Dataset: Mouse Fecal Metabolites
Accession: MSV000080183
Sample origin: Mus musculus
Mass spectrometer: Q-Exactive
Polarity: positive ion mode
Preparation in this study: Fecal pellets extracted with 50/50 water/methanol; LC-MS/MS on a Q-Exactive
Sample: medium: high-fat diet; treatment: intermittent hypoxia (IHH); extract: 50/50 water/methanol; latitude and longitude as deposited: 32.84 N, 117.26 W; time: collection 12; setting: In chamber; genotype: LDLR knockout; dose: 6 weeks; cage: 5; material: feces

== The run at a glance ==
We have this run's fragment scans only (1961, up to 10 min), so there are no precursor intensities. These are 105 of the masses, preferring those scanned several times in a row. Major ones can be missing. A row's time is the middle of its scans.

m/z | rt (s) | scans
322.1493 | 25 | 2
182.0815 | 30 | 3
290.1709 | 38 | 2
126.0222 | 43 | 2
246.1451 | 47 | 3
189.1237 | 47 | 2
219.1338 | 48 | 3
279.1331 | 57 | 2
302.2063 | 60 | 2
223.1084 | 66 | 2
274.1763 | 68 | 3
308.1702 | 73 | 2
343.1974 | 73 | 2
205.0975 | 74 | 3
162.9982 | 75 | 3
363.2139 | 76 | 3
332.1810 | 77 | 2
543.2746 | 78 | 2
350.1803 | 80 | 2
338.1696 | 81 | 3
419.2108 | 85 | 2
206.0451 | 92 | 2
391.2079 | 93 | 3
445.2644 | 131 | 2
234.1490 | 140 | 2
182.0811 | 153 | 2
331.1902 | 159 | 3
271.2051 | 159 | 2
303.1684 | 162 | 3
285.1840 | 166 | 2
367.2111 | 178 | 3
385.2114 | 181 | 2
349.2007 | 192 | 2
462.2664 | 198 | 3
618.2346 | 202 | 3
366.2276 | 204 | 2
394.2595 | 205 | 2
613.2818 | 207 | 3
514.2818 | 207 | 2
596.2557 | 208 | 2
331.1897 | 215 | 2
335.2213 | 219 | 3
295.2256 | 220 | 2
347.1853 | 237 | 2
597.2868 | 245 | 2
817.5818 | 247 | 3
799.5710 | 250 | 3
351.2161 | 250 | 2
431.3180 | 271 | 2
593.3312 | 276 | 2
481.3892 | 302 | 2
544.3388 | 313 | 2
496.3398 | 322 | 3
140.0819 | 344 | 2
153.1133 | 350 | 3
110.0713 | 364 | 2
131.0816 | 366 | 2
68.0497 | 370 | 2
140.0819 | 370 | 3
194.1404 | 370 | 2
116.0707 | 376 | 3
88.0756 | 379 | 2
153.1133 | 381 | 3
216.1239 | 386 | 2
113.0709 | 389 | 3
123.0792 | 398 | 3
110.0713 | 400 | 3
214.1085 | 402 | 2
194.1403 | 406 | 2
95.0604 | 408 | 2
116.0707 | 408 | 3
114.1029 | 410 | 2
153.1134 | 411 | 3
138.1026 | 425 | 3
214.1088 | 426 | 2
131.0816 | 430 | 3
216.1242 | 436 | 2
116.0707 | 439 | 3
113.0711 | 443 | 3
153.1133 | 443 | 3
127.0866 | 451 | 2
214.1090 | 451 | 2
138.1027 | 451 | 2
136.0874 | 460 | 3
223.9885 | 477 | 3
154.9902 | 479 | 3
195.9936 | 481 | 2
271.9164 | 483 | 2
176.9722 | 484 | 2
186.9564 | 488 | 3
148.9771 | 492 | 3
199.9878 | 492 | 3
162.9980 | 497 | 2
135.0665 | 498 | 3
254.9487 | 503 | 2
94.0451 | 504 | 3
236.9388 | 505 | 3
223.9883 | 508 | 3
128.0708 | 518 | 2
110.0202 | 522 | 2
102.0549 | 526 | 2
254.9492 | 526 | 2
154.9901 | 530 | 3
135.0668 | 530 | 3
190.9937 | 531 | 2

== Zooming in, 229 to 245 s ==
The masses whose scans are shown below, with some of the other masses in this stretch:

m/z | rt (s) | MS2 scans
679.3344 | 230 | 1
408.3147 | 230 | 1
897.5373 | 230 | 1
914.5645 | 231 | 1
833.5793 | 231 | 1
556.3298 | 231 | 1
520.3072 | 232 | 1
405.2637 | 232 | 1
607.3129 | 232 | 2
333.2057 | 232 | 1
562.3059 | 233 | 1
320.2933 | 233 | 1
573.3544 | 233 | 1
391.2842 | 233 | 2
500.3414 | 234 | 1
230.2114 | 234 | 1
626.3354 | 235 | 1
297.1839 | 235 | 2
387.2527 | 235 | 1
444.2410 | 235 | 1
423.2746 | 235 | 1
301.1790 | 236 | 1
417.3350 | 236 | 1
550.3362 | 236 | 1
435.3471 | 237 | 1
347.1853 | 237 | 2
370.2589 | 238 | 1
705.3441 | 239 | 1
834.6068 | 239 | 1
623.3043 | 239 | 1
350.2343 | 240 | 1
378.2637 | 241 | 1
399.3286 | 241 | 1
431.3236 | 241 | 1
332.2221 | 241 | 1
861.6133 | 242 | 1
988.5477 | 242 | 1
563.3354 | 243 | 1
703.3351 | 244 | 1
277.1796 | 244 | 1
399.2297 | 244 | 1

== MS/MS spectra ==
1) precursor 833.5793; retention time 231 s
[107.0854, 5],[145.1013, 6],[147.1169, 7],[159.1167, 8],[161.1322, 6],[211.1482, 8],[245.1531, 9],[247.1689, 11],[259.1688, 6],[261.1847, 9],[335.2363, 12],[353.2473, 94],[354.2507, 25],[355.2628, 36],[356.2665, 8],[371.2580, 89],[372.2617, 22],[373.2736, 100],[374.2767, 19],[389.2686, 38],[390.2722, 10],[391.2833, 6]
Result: By mass alone: 161.1322 C12H17+, 159.1167 C12H15+, 147.1169 C11H15+, 145.1013 C11H13+, 107.0854 C8H11+.

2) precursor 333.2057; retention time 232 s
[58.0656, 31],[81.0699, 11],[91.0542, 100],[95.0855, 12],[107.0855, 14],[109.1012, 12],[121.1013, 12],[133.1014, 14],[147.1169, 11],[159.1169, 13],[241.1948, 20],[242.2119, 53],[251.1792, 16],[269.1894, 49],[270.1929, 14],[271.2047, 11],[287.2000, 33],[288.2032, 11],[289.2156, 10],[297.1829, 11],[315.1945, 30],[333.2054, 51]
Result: Likely formula C20H28O4 ([M+H]+, ion C20H29O4+). (p = 0.84).
Peak assignments: m/z 81.0699 C6H9+ | m/z 91.0542 C7H7+ | m/z 95.0855 C7H11+ | m/z 107.0855 C8H11+ | m/z 109.1012 C8H13+ | m/z 121.1013 C9H13+ | m/z 133.1014 C10H13+ | m/z 147.1169 C11H15+ | m/z 159.1169 C12H15+ | m/z 241.1948 C18H25+ (loss of C2H4O4) | m/z 251.1792 C19H23+ | m/z 269.1894 C19H25O+ (loss of CH2O2 + H2O) | m/z 271.2047 C19H27O+ (loss of CH2O3) | m/z 287.2000 C19H27O2+ (loss of CH2O2) | m/z 289.2156 C19H29O2+ (loss of CO2) | m/z 315.1945 C20H27O3+ (loss of H2O) | m/z 333.2054 C20H29O4+ (precursor)

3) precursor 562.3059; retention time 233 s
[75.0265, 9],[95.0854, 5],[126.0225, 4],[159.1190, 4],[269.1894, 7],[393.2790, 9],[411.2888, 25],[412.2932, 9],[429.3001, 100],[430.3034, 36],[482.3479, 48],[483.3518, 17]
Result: Best ion formula, uncertain: C27H48NO9S+. This scan alone may not settle the call.

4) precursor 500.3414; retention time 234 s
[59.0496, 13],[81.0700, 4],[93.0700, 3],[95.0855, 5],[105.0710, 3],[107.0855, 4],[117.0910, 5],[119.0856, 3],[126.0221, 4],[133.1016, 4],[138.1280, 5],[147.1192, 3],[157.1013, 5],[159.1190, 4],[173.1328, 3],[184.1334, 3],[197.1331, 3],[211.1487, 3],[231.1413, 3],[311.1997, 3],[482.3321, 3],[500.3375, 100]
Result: Neutral losses: H2O to 482.3321. By mass alone: 173.1328 C13H17+, 157.1013 C12H13+, 138.1280 C9H16N+, 133.1016 C10H13+, 119.0856 C9H11+, 107.0855 C8H11+, 105.0710 C8H9+, 95.0855 C7H11+, 93.0700 C7H9+, 81.0700 C6H9+, 59.0496 C3H7O+.

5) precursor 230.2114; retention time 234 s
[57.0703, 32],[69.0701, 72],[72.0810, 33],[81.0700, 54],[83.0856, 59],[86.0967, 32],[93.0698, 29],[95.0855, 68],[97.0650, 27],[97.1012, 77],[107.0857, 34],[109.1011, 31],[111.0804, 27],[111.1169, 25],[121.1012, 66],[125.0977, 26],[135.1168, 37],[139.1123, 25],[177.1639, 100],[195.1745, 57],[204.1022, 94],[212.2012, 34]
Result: Likely formula C13H27NO2 ([M+H]+, ion C13H28NO2+). (p = 0.80). Class: Fatty Acyls.
Structure candidates for C13H27NO2 [M+H]+, most likely first: NC(=O)CCCCCCCCCCCCO (in silico) 0.07 | 13-amino-tridecanoic acid, NCCCCCCCCCCCCC(=O)O 0.05 | 12-aminotridecanoic acid, CC(N)CCCCCCCCCCC(=O)O 0.05 | something else 0.83
Peak assignments: m/z 57.0703 C4H9+ | m/z 69.0701 C5H9+ | m/z 72.0810 C4H10N+ | m/z 81.0700 C6H9+ | m/z 83.0856 C6H11+ | m/z 86.0967 C5H12N+ | m/z 93.0698 C7H9+ | m/z 95.0855 C7H11+ | m/z 97.0650 C6H9O+ | m/z 97.1012 C7H13+ | m/z 107.0857 C8H11+ | m/z 109.1011 C8H13+ | m/z 111.0804 C7H11O+ | m/z 111.1169 C8H15+ | m/z 121.1012 C9H13+ | m/z 135.1168 C10H15+ | m/z 177.1639 C13H21+ (loss of 2 H2O + NH3) | m/z 195.1745 C13H23O+ (loss of H2O + NH3) | m/z 212.2012 C13H26NO+ (loss of H2O)

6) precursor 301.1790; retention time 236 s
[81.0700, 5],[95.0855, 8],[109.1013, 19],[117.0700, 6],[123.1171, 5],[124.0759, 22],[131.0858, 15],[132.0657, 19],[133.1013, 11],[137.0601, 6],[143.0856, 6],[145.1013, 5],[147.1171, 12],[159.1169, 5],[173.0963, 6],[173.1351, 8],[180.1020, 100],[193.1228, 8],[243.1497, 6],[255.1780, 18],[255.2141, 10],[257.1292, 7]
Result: The ion is C19H25O3+. This scan alone may not settle the call. Some main peaks are unassigned, so the spectrum may be mixed.

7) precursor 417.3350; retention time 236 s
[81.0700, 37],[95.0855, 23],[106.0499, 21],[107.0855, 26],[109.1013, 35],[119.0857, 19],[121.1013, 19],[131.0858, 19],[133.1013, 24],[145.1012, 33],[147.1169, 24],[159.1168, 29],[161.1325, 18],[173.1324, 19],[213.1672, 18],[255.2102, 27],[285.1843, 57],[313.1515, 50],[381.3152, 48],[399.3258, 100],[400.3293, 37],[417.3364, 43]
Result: The ion is C27H45O3+. (p = 1.00). Class: Steroids and steroid derivatives.
Structure candidates, most likely first: Secalciferol, C=C1CCC(O)CC1=CC=C1CCCC2(C)C1CCC2C(C)CCC(O)C(C)(C)O as [M+H]+ 0.19 | epoxy-7alpha-hydroxycholesterol, CC(CCC1OC1(C)C)C1CCC2C3C(O)C=C4CC(O)CCC4(C)C3CCC12C as [M+H]+ 0.03 | 5beta-Bufol, CC(CCCC(C)(O)CO)C1CCC2C3C(O)CC4CC(O)CCC4(C)C3CC(O)C12C as [M+H-2H2O]+ 0.03 | something else 0.75
Peak assignments: m/z 81.0700 C6H9+ | m/z 95.0855 C7H11+ | m/z 107.0855 C8H11+ | m/z 109.1013 C8H13+ | m/z 119.0857 C9H11+ | m/z 121.1013 C9H13+ | m/z 131.0858 C10H11+ | m/z 133.1013 C10H13+ | m/z 145.1012 C11H13+ | m/z 147.1169 C11H15+ | m/z 159.1168 C12H15+ | m/z 161.1325 C12H17+ | m/z 173.1324 C13H17+ | m/z 255.2102 C19H27+ | m/z 381.3152 C27H41O+ (loss of 2 H2O) | m/z 399.3258 C27H43O2+ (loss of H2O) | m/z 417.3364 C27H45O3+ (precursor)

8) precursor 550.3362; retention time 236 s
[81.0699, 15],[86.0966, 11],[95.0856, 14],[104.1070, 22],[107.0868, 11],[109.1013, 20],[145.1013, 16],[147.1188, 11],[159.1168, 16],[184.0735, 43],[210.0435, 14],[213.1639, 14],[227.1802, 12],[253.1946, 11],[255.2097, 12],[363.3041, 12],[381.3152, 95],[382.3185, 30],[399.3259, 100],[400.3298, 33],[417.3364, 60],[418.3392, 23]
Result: By mass alone: 159.1168 C12H15+, 145.1013 C11H13+, 109.1013 C8H13+, 104.1070 C5H14NO+, 95.0856 C7H11+, 86.0966 C5H12N+, 81.0699 C6H9+. Possible markers: 104.1070 (choline). Ranked ion formulas (unconfirmed): C28H49NNaO8+, score 0.09.

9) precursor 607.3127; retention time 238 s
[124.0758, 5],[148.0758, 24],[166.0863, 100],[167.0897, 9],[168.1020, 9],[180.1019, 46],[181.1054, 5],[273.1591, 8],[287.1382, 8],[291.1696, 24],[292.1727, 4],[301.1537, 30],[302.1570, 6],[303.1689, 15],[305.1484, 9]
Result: Likely formula C33H42N4O7 ([M+H]+, ion C33H43N4O7+). (p = 0.97). Class: Tetrapyrroles and derivatives.
Peak assignments: m/z 124.0758 C7H10NO+ | m/z 148.0758 C9H10NO+ | m/z 166.0863 C9H12NO2+ | m/z 168.1020 C9H14NO2+ | m/z 180.1019 C10H14NO2+ | m/z 273.1591 C16H21N2O2+ | m/z 287.1382 C16H19N2O3+ | m/z 291.1696 C16H23N2O3+ | m/z 301.1537 C17H21N2O3+ | m/z 303.1689 C17H23N2O3+ | m/z 305.1484 C16H21N2O4+

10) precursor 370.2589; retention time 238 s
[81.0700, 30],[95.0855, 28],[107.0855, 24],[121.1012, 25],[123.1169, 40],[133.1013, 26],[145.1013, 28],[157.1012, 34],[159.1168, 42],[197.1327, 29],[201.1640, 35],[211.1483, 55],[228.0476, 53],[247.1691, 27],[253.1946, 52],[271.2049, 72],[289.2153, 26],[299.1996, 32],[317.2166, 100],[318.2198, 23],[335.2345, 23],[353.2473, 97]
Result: Likely formula C20H32O5 ([M+NH4]+, ion C20H36NO5+). (p = 0.92).
Peak assignments: m/z 81.0700 C6H9+ | m/z 95.0855 C7H11+ | m/z 107.0855 C8H11+ | m/z 121.1012 C9H13+ | m/z 123.1169 C9H15+ | m/z 133.1013 C10H13+ | m/z 145.1013 C11H13+ | m/z 157.1012 C12H13+ | m/z 159.1168 C12H15+ | m/z 197.1327 C15H17+ | m/z 201.1640 C15H21+ | m/z 253.1946 C19H25+ | m/z 271.2049 C19H27O+ | m/z 289.2153 C19H29O2+ | m/z 299.1996 C20H27O2+

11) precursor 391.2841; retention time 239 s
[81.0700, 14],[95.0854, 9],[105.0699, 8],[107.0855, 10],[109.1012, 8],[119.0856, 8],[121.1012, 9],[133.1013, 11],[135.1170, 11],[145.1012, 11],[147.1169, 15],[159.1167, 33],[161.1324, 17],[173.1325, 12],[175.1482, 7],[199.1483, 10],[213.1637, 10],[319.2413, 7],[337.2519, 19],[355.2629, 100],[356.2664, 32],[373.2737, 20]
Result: Likely cholic acid, CC(CCC(=O)O)C1CCC2C3C(O)CC4CC(O)CCC4(C)C3CC(O)C12C or a close isomer (C24H40O5, [M+H-H2O]+). (p = 0.74). Class: Steroids and steroid derivatives.
Structure candidates, most likely first: cholic acid, CC(CCC(=O)O)C1CCC2C3C(O)CC4CC(O)CCC4(C)C3CC(O)C12C as [M+H-H2O]+ 0.35 | CC(CCC(=O)O)C1CCC2C3CCC4CC(O)CCC4(C)C34OC4CC12C as [M+H]+ 0.04 | 3beta-Hydroxy-11-oxo-5beta-cholan-24-oic Acid, CC(CCC(=O)O)C1CCC2C3CCC4CC(O)CCC4(C)C3C(=O)CC12C as [M+H]+ 0.04 | CC(CCC(=O)O)C1CCC2C3C(O)CC4CC(O)CCC4(C)C3C(O)CC12C as [M+H-H2O]+ 0.04 | 3alpha,12alpha,15alpha-Trihydroxy-5beta-cholan-24-oic Acid, CC(CCC(=O)O)C1CC(O)C2C3CCC4CC(O)CCC4(C)C3CC(O)C12C as [M+H-H2O]+ 0.04 | something else 0.49
Peak assignments: m/z 81.0700 C6H9+ | m/z 95.0854 C7H11+ | m/z 105.0699 C8H9+ | m/z 107.0855 C8H11+ | m/z 109.1012 C8H13+ | m/z 119.0856 C9H11+ | m/z 121.1012 C9H13+ | m/z 133.1013 C10H13+ | m/z 135.1170 C10H15+ | m/z 145.1012 C11H13+ | m/z 147.1169 C11H15+ | m/z 159.1167 C12H15+ | m/z 161.1324 C12H17+ | m/z 173.1325 C13H17+ | m/z 175.1482 C13H19+ | m/z 199.1483 C15H19+ | m/z 213.1637 C16H21+ | m/z 319.2413 C24H31+ | m/z 337.2519 C24H33O+ (loss of 3 H2O) | m/z 355.2629 C24H35O2+ (loss of 2 H2O) | m/z 373.2737 C24H37O3+ (loss of H2O)

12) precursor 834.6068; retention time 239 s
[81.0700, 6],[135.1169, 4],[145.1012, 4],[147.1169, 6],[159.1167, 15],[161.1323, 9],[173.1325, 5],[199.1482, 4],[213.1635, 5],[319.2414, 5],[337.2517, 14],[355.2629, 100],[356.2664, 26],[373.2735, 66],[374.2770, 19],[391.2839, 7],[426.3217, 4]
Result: The ion is C48H84NO10+. (p = 0.95).
Peak assignments: m/z 81.0700 C6H9+ | m/z 135.1169 C10H15+ | m/z 145.1012 C11H13+ | m/z 147.1169 C11H15+ | m/z 159.1167 C12H15+ | m/z 161.1323 C12H17+ | m/z 173.1325 C13H17+ | m/z 199.1482 C15H19+ | m/z 213.1635 C16H21+ | m/z 319.2414 C24H31+ | m/z 337.2517 C24H33O+ | m/z 355.2629 C24H35O2+ | m/z 373.2735 C24H37O3+ | m/z 391.2839 C24H39O4+ | m/z 426.3217 C24H44NO5+

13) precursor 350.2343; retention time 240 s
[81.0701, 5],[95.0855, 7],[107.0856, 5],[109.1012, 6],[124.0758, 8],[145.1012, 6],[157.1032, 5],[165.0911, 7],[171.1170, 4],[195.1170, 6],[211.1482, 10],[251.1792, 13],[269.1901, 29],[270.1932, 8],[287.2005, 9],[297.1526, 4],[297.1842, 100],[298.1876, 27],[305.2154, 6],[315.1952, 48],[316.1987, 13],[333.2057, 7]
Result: Likely formula C20H28O4 ([M+NH4]+, ion C20H32NO4+). (p = 0.98).
Structure candidates for C20H28O4 [M+NH4]+, most likely first: CC(C)(O)c1ccc2c(c1)C(O)CC1C(C)(C(=O)O)CCCC21C 0.05 | C=C1C(O)CCC2(CO)CCC34C(=O)OC(CC3C)C3CC1C2C34 0.03 | 7beta,12alpha-Dihydroxykaurenolide, C=C1CC23CC1C(O)CC2C1(C)CCCC2(C)C(=O)OC(C21)C3O 0.03 | something else 0.89
Peak assignments: m/z 81.0701 C6H9+ | m/z 95.0855 C7H11+ | m/z 107.0856 C8H11+ | m/z 109.1012 C8H13+ | m/z 145.1012 C11H13+ | m/z 165.0911 C10H13O2+ | m/z 171.1170 C13H15+ | m/z 251.1792 C19H23+ | m/z 269.1901 C19H25O+ | m/z 287.2005 C19H27O2+ (loss of CH5NO2) | m/z 297.1842 C20H25O2+ (loss of 2 H2O + NH3) | m/z 315.1952 C20H27O3+ (loss of H2O + NH3) | m/z 333.2057 C20H29O4+ (loss of NH3)

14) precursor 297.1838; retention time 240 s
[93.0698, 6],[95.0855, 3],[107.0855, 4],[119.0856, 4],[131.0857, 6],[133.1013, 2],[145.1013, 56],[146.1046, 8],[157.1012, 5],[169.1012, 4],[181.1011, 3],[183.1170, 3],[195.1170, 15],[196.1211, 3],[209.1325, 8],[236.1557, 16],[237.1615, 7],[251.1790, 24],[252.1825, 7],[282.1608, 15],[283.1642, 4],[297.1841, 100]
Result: The ion is C20H25O2+. (p = 1.00). Class: Prenol lipids.
Peak assignments: m/z 93.0698 C7H9+ | m/z 95.0855 C7H11+ | m/z 107.0855 C8H11+ | m/z 119.0856 C9H11+ | m/z 131.0857 C10H11+ | m/z 133.1013 C10H13+ | m/z 145.1013 C11H13+ | m/z 157.1012 C12H13+ | m/z 169.1012 C13H13+ | m/z 181.1011 C14H13+ | m/z 183.1170 C14H15+ | m/z 195.1170 C15H15+ | m/z 209.1325 C16H17+ (loss of C4H8O2) | m/z 236.1557 C18H20+• | m/z 251.1790 C19H23+ (loss of CH2O2) | m/z 282.1608 C19H22O2+• | m/z 297.1841 C20H25O2+ (precursor)

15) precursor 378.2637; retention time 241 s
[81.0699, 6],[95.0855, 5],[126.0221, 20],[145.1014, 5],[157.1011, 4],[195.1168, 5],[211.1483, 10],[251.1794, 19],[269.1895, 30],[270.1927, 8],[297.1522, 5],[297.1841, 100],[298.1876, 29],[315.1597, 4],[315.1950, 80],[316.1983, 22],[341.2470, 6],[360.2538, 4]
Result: Likely formula C22H32O4 ([M+NH4]+, ion C22H36NO4+). (p = 0.88). Class: Prenol lipids.
Peak assignments: m/z 81.0699 C6H9+ | m/z 95.0855 C7H11+ | m/z 145.1014 C11H13+ | m/z 157.1011 C12H13+ | m/z 195.1168 C15H15+ | m/z 251.1794 C19H23+ | m/z 269.1895 C19H25O+ | m/z 297.1841 C20H25O2+ | m/z 315.1950 C20H27O3+ | m/z 360.2538 C22H34NO3+ (loss of H2O)

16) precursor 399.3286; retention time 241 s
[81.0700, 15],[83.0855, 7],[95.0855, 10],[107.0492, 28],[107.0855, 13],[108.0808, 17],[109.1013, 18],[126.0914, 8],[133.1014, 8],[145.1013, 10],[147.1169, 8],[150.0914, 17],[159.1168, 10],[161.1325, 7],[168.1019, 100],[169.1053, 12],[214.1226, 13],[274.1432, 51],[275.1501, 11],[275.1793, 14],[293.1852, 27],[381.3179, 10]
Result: The ion is C27H43O2+. This scan alone may not settle the call. Some main peaks are unassigned, so the spectrum may be mixed.

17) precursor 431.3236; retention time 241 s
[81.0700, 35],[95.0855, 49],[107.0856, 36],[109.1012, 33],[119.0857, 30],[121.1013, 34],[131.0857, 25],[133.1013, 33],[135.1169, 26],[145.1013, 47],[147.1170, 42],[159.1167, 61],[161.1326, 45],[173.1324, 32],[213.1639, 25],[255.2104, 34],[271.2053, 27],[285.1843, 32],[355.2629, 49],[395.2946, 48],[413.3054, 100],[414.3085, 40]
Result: By mass alone: 173.1324 C13H17+, 161.1326 C12H17+, 159.1167 C12H15+, 147.1170 C11H15+, 145.1013 C11H13+, 135.1169 C10H15+, 133.1013 C10H13+, 131.0857 C10H11+, 121.1013 C9H13+, 119.0857 C9H11+, 109.1012 C8H13+, 107.0856 C8H11+, 95.0855 C7H11+, 81.0700 C6H9+.

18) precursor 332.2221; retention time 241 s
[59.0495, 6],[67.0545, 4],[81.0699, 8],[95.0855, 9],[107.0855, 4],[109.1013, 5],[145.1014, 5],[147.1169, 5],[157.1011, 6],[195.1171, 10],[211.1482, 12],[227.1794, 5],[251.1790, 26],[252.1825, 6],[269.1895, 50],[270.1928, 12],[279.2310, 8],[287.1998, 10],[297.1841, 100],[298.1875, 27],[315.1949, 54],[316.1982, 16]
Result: Likely formula C20H26O3 ([M+NH4]+, ion C20H30NO3+). (p = 0.92).
Peak assignments: m/z 59.0495 C3H7O+ | m/z 67.0545 C5H7+ | m/z 81.0699 C6H9+ | m/z 95.0855 C7H11+ | m/z 107.0855 C8H11+ | m/z 109.1013 C8H13+ | m/z 145.1014 C11H13+ | m/z 147.1169 C11H15+ | m/z 157.1011 C12H13+ | m/z 211.1482 C16H19+ | m/z 227.1794 C17H23+ | m/z 251.1790 C19H23+ | m/z 269.1895 C19H25O+ (loss of CH5NO2) | m/z 287.1998 C19H27O2+ (loss of CH3NO) | m/z 297.1841 C20H25O2+ (loss of H2O + NH3) | m/z 315.1949 C20H27O3+ (loss of NH3)

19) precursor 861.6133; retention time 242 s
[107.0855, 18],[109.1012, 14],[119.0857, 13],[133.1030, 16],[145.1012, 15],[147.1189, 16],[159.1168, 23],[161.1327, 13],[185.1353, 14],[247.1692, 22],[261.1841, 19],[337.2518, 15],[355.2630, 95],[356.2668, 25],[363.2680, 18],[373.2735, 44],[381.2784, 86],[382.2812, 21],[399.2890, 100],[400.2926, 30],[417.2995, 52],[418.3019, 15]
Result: By mass alone: 161.1327 C12H17+, 159.1168 C12H15+, 145.1012 C11H13+, 119.0857 C9H11+, 109.1012 C8H13+, 107.0855 C8H11+.

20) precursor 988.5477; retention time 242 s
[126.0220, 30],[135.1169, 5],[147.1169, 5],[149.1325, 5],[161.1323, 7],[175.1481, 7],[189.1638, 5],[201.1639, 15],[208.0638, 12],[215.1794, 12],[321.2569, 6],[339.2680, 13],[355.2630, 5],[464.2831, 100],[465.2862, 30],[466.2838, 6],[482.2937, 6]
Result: By mass alone: 161.1323 C12H17+, 149.1325 C11H17+.

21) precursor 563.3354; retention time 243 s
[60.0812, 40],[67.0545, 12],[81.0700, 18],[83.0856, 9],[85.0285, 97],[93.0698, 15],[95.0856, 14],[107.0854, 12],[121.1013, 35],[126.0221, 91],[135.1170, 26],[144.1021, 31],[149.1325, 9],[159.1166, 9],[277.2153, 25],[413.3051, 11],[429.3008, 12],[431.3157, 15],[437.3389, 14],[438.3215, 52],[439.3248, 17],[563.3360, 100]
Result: Likely formula C27H50N2O8S ([M+H]+, ion C27H51N2O8S+). (p = 0.95).
Structure candidates for C27H50N2O8S [M+H]+, most likely first: C[N+](C)(C)CC(CC(=O)[O-])OC(=O)CCCCCCCC=CCCCCCCCC(=O)NCCS(=O)(=O)O (in silico) 0.19 | something else 0.81
Peak assignments: m/z 60.0812 C3H10N+ | m/z 67.0545 C5H7+ | m/z 81.0700 C6H9+ | m/z 83.0856 C6H11+ | m/z 85.0285 C4H5O2+ | m/z 93.0698 C7H9+ | m/z 95.0856 C7H11+ | m/z 107.0854 C8H11+ | m/z 121.1013 C9H13+ | m/z 126.0221 C2H8NO3S+ | m/z 135.1170 C10H15+ | m/z 144.1021 C7H14NO2+ | m/z 149.1325 C11H17+ | m/z 159.1166 C12H15+ | m/z 277.2153 C18H29O2+ | m/z 429.3008 C24H45O4S+ | m/z 438.3215 C25H44NO5+ | m/z 563.3360 C27H51N2O8S+ (precursor)

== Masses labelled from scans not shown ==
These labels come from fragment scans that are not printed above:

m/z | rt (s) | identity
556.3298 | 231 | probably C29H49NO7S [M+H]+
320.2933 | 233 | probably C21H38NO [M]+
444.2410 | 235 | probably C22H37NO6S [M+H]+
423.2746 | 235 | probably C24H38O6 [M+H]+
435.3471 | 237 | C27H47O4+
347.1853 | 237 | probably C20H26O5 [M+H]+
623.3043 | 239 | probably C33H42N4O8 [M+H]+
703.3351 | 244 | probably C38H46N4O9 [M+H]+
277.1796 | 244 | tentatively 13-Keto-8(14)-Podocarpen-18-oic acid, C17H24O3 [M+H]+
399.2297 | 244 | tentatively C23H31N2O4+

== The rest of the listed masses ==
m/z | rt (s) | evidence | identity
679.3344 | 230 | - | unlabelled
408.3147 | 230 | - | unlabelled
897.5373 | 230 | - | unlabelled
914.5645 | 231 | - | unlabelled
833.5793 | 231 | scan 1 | unlabelled
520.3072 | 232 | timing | probably [M+H-2H2O]+ of the molecule that gives 556.3298 (C29H49NO7S)
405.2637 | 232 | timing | probably [M+H-H2O]+ of the molecule that gives 423.2746 (C24H38O6)
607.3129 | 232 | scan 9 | probably C33H42N4O7 [M+H]+
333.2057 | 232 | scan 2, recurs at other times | probably C20H28O4 [M+H]+ (perhaps background, or a peak's tail)
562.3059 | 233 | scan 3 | tentatively C27H48NO9S+
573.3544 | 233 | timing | probably [M+NH4]+ of the molecule that gives 556.3298 (C29H49NO7S)
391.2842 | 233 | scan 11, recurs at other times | likely cholic acid or an isomer, C24H40O5 [M+H-H2O]+ (perhaps background, or a peak's tail)
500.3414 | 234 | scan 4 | unlabelled
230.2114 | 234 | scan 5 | probably C13H27NO2 [M+H]+
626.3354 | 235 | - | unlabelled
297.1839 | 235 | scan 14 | C20H25O2+
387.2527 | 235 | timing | probably [M+H-2H2O]+ of the molecule that gives 423.2746 (C24H38O6)
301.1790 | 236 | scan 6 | probably C19H25O3+ (the spectrum may be mixed)
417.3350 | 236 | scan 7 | C27H45O3+
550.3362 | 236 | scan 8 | unlabelled
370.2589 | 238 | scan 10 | probably C20H32O5 [M+NH4]+
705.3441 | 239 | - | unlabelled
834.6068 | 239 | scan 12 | C48H84NO10+
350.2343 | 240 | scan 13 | probably C20H28O4 [M+NH4]+
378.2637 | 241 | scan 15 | probably C22H32O4 [M+NH4]+
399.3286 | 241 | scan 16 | probably C27H43O2+ (the spectrum may be mixed)
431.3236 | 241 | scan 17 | unlabelled
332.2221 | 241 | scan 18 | probably C20H26O3 [M+NH4]+
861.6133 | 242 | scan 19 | unlabelled
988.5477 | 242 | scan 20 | unlabelled
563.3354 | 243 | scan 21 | probably C27H50N2O8S [M+H]+

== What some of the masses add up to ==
- At 231 s, 3 masses probably come from one molecule, C29H49NO7S: 556.3298 [M+H]+, 573.3544 [M+NH4]+ and 520.3072 [M+H-2H2O]+.
- At 235 s, 3 masses probably come from one molecule, C24H38O6: 423.2746 [M+H]+, 405.2637 [M+H-H2O]+ and 387.2527 [M+H-2H2O]+.